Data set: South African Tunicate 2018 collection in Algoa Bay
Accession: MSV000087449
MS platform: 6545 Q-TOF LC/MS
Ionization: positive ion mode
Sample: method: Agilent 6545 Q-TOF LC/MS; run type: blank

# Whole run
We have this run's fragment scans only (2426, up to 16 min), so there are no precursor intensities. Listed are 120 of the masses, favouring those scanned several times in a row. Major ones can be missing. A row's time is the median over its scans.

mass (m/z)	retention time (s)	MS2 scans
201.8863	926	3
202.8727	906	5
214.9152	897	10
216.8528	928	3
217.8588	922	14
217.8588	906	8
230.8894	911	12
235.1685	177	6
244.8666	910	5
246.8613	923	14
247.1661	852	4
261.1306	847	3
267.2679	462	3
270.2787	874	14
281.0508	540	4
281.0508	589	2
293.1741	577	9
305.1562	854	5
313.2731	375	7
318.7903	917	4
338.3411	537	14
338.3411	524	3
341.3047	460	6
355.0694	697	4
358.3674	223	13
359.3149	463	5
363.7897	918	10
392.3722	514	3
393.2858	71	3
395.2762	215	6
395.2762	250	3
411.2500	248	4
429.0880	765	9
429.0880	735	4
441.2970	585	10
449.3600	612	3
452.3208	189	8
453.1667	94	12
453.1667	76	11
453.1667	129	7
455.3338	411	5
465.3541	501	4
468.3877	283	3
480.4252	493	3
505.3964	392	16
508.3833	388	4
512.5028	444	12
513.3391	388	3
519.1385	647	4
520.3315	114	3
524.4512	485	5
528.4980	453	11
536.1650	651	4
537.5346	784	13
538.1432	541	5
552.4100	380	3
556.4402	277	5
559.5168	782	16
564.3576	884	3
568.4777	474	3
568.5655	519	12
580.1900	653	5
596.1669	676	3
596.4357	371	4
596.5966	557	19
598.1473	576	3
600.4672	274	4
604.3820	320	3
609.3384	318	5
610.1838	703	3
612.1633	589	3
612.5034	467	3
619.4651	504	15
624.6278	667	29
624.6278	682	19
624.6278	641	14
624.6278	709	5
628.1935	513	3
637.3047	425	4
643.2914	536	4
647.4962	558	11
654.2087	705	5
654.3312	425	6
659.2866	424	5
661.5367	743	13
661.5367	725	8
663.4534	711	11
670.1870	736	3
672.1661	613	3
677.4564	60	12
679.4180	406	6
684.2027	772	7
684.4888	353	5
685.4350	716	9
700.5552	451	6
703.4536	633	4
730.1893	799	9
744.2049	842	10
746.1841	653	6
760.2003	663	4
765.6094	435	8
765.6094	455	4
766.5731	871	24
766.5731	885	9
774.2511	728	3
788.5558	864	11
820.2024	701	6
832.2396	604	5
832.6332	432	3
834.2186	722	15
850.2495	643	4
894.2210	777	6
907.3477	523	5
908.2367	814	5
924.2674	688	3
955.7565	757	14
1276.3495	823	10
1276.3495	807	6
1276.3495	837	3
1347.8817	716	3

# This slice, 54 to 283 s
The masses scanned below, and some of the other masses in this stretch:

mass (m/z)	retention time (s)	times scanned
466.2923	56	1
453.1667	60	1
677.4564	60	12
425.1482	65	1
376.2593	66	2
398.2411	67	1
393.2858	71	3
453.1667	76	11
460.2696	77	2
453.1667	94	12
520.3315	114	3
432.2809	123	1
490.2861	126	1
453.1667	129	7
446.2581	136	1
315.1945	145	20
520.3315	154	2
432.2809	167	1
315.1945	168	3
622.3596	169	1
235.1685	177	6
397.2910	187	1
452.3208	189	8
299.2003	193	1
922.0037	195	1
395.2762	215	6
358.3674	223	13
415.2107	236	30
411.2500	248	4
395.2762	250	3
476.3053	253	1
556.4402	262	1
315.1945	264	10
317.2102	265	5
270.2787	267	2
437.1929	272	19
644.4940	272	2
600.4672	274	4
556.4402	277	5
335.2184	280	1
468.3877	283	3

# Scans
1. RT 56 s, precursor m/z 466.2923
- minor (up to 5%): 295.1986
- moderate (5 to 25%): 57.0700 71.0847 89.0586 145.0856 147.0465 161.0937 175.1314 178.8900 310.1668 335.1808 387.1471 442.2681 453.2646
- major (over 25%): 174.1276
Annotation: Small ions: 174.1276 C12H16N+, 71.0847 C5H11+, 57.0700 C4H9+.

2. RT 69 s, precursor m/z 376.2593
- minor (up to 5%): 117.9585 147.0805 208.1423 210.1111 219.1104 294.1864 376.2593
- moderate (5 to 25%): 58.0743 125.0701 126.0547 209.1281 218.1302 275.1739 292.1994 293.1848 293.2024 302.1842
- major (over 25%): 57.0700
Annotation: Likely CC(C)(C)C(=O)Nc1cc(NC(=O)C(C)(C)C)cc(NC(=O)C(C)(C)C)c1 (C21H33N3O3, [M+H]+). (p = 0.73). Likely class: Benzene and substituted derivatives.
Ranked candidates for C21H33N3O3 [M+H]+:
CC(C)(C)C(=O)Nc1cc(NC(=O)C(C)(C)C)cc(NC(=O)C(C)(C)C)c1: 73%
other: 27%
Peaks:
57.0700 = C4H9+ (*C(C)(C)C)
125.0701 = C6H9N2O+
126.0547 = C6H8NO2+
209.1281 = C11H17N2O2+
275.1739 = C16H23N2O2+ (*c1cc(NC(=O)C(C)(C)C)cc(NC(=O)C(C)(C)C)c1)
293.1848 = C16H25N2O3+
294.1864 = C20H24NO+
376.2593 = precursor

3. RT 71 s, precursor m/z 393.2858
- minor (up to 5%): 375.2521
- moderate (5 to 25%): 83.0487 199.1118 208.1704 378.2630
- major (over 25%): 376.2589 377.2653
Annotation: Appears at about the same time as scan 2, and the two masses fit one molecule, C21H33N3O3, as [M+H]+ there and [M+NH4]+ here. So this ion is probably C21H37N4O3+.
Ranked candidates for C21H33N3O3 [M+NH4]+:
CC(C)(C)C(=O)Nc1cc(NC(=O)C(C)(C)C)cc(NC(=O)C(C)(C)C)c1: 46%
other: 54%
Peaks:
83.0487 = C5H7O+
199.1118 = C14H15O+
208.1704 = C13H22NO+
376.2589 = C21H34N3O3+

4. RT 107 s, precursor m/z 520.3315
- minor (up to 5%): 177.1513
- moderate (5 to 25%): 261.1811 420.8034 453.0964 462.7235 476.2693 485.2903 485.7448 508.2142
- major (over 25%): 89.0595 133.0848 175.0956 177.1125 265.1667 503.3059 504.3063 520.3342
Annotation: Ion formula C22H50NO12+; adduct and structure open. (p = 0.94).
Peaks:
89.0595 = C4H9O2+
175.0956 = C8H15O4+
177.1125 = C8H17O4+
265.1667 = C15H23NO3+•
476.2693 = C19H42NO12+
503.3059 = C22H47O12+
520.3342 = precursor

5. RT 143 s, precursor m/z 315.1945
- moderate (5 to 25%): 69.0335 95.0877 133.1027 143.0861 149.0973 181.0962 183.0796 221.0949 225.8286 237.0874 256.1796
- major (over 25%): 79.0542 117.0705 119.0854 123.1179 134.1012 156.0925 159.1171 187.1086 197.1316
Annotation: Ion formula C20H27O3+; adduct and structure open. (p = 0.93).
Peaks:
69.0335 = C4H5O+
79.0542 = C6H7+
117.0705 = C9H9+
119.0854 = C9H11+
143.0861 = C11H11+
156.0925 = C12H12+•
159.1171 = C12H15+
183.0796 = C13H11O+
197.1316 = C15H17+

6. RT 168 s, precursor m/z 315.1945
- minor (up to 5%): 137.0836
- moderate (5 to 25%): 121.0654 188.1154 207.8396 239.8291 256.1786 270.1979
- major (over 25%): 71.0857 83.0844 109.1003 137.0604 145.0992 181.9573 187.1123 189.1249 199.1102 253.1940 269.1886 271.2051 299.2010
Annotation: Ion formula C20H27O3+; adduct and structure open. (p = 0.92).
Ranked candidates for C20H26O3 [M+H]+:
CC(C)c1ccc2c(c1)C(=O)CC1C(C)(C(=O)O)CCCC21C: 41%
other: 59%
Peaks:
71.0857 = C5H11+
109.1003 = C8H13+
121.0654 = C8H9O+
137.0604 = C8H9O2+
187.1123 = C13H15O+
253.1940 = C19H25+
269.1886 = C19H25O+
270.1979 = C19H26O+•
271.2051 = C19H27O+

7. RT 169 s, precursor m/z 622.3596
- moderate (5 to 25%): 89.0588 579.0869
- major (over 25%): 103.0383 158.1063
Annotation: Small ions: 103.0383 C4H7O3+, 89.0588 C4H9O2+. Commonly read as 89.0588 (polyethylene glycol unit), though other structures fit.

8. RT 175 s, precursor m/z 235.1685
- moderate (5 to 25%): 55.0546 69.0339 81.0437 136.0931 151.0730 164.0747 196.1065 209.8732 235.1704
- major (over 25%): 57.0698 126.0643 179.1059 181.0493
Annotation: Ion formula C15H23O2+; adduct and structure open. (p = 0.94).
Ranked candidates for C15H22O2 [M+H]+:
3,5-Ditert-butyl-4-hydroxybenzaldehyde, CC(C)(C)c1cc(C=O)cc(C(C)(C)C)c1O: 34%
3,5-Di-tert-butylsalicylaldehyde, CC(C)(C)c1cc(C=O)c(O)c(C(C)(C)C)c1: 8%
other: 58%
Peaks:
55.0546 = C4H7+
57.0698 = C4H9+
69.0339 = C4H5O+
179.1059 = C11H15O2+
235.1704 = precursor

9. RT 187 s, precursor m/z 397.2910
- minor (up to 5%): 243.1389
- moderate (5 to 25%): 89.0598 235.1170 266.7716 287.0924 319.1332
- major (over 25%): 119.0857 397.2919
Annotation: Small ions: 119.0857 C9H11+, 89.0598 C4H9O2+. Commonly read as 89.0598 (polyethylene glycol unit), though other structures fit.

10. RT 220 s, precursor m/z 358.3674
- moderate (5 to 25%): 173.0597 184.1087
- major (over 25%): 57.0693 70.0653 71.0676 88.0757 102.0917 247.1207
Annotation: Ion formula C22H48NO2+; adduct and structure open. (p = 0.99).
Peaks:
57.0693 = C4H9+

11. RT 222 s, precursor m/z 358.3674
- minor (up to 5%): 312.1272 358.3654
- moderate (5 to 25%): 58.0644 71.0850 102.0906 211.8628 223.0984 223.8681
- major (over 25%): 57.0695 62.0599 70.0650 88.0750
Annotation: Ion formula C22H48NO2+; adduct and structure open. (p = 1.00).
Peaks:
57.0695 = C4H9+
71.0850 = C5H11+
358.3654 = precursor

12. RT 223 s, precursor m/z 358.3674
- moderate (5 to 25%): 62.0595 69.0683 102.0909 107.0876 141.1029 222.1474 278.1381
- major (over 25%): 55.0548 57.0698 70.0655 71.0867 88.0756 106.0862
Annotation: Ion formula C22H48NO2+; adduct and structure open. (p = 1.00).
Peaks:
55.0548 = C4H7+
57.0698 = C4H9+

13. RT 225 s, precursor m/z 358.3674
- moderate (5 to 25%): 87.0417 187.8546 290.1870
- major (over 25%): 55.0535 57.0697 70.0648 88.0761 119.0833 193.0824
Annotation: Ion formula C22H48NO2+; adduct and structure open. (p = 1.00).
Peaks:
55.0535 = C4H7+
57.0697 = C4H9+

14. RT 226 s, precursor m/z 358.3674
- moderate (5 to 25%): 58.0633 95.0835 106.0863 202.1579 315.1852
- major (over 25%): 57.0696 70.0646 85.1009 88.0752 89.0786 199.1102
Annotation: Ion formula C22H48NO2+; adduct and structure open. (p = 0.98).
Ranked candidates:
Stearyldiethanolamine, CCCCCCCCCCCCCCCCCCN(CCO)CCO as [M+H]+: 12%
behenic-acid, CCCCCCCCCCCCCCCCCCCCCC(=O)O as [M+NH4]+: 5%
other: 83%
Peaks:
57.0696 = C4H9+
70.0646 = C4H8N+
85.1009 = C6H13+
88.0752 = C4H10NO+
106.0863 = C4H12NO2+

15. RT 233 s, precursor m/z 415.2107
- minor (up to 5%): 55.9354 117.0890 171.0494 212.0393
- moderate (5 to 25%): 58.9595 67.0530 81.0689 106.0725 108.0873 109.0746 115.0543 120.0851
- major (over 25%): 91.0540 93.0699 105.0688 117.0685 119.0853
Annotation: Ion formula C24H31O6+; adduct and structure open. (p = 0.95).
Ranked candidates for C24H32O7 [M+H-H2O]+:
Schizandrin, COc1cc2c(c(OC)c1OC)-c1c(cc(OC)c(OC)c1OC)CC(C)(O)C(C)C2: 18%
other: 82%
Peaks:
81.0689 = C6H9+
91.0540 = C7H7+
93.0699 = C7H9+
115.0543 = C9H7+
119.0853 = C9H11+

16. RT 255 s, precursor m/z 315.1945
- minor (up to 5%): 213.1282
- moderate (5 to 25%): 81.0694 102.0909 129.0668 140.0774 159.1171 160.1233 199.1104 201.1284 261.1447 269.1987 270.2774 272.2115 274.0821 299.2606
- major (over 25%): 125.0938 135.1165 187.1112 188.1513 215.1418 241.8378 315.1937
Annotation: Tentative composition C20H27O3+.

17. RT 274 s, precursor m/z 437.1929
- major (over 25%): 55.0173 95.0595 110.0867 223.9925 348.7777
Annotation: Tentative composition C24H30NaO6+. A better scan would help confirm this. Much of the strong signal is not assigned to this ion.

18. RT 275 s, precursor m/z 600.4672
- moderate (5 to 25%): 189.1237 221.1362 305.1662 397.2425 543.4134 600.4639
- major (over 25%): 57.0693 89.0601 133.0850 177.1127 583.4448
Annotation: Tentatively Polidocanol, CCCCCCCCCCCCOCCOCCOCCOCCOCCOCCOCCOCCOCCO or a related isomer (C30H62O10, [M+NH4]+). (p = 0.69). Likely class: Organooxygen compounds.
Peaks:
57.0693 = C4H9+
89.0601 = C4H9O2+
133.0850 = C6H13O3+
177.1127 = C8H17O4+
600.4639 = precursor

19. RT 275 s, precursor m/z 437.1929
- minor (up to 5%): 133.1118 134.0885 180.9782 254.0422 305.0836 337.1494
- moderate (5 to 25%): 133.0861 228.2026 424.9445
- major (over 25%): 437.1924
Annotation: Tentative composition C24H30NaO6+. A better scan would help confirm this.

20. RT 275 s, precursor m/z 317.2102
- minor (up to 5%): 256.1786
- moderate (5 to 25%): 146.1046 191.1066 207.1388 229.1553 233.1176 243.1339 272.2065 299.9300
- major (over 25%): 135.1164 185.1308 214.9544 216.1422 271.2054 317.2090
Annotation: Tentative composition C20H29O3+.

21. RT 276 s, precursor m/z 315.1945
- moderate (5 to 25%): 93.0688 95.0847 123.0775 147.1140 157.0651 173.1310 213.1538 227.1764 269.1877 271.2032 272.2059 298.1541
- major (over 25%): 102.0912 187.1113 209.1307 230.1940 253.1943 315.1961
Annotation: Ion formula C20H27O3+; adduct and structure open. A better scan would help confirm this.

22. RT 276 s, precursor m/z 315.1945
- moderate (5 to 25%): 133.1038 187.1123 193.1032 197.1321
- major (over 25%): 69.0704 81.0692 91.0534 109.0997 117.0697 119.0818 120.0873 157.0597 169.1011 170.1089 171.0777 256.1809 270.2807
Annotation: Tentative composition C20H27O3+. (p = 0.89).
Peaks:
69.0704 = C5H9+
81.0692 = C6H9+
91.0534 = C7H7+
117.0697 = C9H9+
169.1011 = C13H13+
170.1089 = C13H14+•
187.1123 = C13H15O+
197.1321 = C15H17+
256.1809 = C18H24O+•

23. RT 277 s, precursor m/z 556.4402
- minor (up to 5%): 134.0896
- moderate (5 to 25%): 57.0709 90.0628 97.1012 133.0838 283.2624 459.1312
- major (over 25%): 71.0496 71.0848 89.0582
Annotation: Ion formula C28H62NO9+; adduct and structure open. A better scan would help confirm this.

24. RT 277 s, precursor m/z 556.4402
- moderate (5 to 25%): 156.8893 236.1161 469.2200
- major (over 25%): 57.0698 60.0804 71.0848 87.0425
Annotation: Tentative composition C32H62NO4S+. (p = 0.72).
Peaks:
57.0698 = C4H9+
60.0804 = C3H10N+
71.0848 = C5H11+

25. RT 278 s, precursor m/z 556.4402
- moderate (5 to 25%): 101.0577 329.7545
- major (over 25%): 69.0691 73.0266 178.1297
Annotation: Ion formula C28H62NO9+; adduct and structure open. A better scan would help confirm this. Much of the strong signal is not assigned to this ion.

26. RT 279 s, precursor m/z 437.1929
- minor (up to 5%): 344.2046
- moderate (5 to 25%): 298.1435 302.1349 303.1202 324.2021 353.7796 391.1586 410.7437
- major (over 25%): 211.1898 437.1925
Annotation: Tentative composition C24H30NaO6+. A better scan would help confirm this.

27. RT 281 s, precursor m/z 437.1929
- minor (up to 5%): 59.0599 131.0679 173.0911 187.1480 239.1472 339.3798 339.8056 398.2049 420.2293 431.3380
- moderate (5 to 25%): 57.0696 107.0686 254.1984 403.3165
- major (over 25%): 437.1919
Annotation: Tentative composition C24H30NaO6+. A better scan would help confirm this.

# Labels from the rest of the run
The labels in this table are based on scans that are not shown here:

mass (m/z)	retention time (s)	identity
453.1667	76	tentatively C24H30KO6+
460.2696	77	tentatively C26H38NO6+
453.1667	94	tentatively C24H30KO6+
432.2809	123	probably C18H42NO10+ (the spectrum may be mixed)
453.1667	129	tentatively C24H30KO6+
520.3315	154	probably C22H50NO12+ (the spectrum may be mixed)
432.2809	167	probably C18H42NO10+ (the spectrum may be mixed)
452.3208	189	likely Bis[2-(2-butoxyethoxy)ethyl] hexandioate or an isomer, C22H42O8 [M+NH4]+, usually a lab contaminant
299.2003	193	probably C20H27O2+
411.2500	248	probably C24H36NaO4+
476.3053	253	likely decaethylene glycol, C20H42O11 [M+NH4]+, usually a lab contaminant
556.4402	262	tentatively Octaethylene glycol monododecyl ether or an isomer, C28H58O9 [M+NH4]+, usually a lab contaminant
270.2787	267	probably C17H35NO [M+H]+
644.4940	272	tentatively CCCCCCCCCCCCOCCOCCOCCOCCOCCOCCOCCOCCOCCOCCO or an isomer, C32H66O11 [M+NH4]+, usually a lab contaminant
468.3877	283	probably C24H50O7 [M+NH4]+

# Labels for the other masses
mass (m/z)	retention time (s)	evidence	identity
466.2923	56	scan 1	not assigned
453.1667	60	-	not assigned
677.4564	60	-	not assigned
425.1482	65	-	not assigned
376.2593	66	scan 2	likely CC(C)(C)C(=O)Nc1cc(NC(=O)C(C)(C)C)cc(NC(=O)C(C)(C)C)c1, C21H33N3O3 [M+H]+, usually a lab contaminant
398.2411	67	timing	probably [M+Na]+ of the molecule that gives 376.2593 (C21H33N3O3), usually a lab contaminant
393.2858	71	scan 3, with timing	probably [M+NH4]+ of the molecule that gives 376.2593 (C21H33N3O3), usually a lab contaminant
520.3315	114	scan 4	C22H50NO12+
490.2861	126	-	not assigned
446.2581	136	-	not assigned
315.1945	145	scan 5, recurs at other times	C20H27O3+ (perhaps background, or a peak's tail)
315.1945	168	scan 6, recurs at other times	C20H27O3+ (perhaps background, or a peak's tail)
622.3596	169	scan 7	not assigned
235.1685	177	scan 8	C15H23O2+
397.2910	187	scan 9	not assigned
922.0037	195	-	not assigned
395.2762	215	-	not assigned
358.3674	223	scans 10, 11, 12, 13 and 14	C22H48NO2+
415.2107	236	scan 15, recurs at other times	C24H31O6+ (perhaps background, or a peak's tail)
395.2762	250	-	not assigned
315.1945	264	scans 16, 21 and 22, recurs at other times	tentatively C20H27O3+ (perhaps background, or a peak's tail)
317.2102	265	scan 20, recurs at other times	tentatively C20H29O3+ (perhaps background, or a peak's tail)
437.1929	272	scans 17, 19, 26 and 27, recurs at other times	tentatively C24H30NaO6+ (the spectrum may be mixed) (perhaps background, or a peak's tail)
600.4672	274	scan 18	tentatively Polidocanol or an isomer, C30H62O10 [M+NH4]+, usually a lab contaminant
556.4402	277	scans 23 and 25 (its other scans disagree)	probably C28H62NO9+
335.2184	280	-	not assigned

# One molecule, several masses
- At 66 s, 3 masses probably come from one molecule, likely CC(C)(C)C(=O)Nc1cc(NC(=O)C(C)(C)C)cc(NC(=O)C(C)(C)C)c1 (C21H33N3O3), usually a lab contaminant: 376.2593 [M+H]+, 398.2411 [M+Na]+ and 393.2858 [M+NH4]+.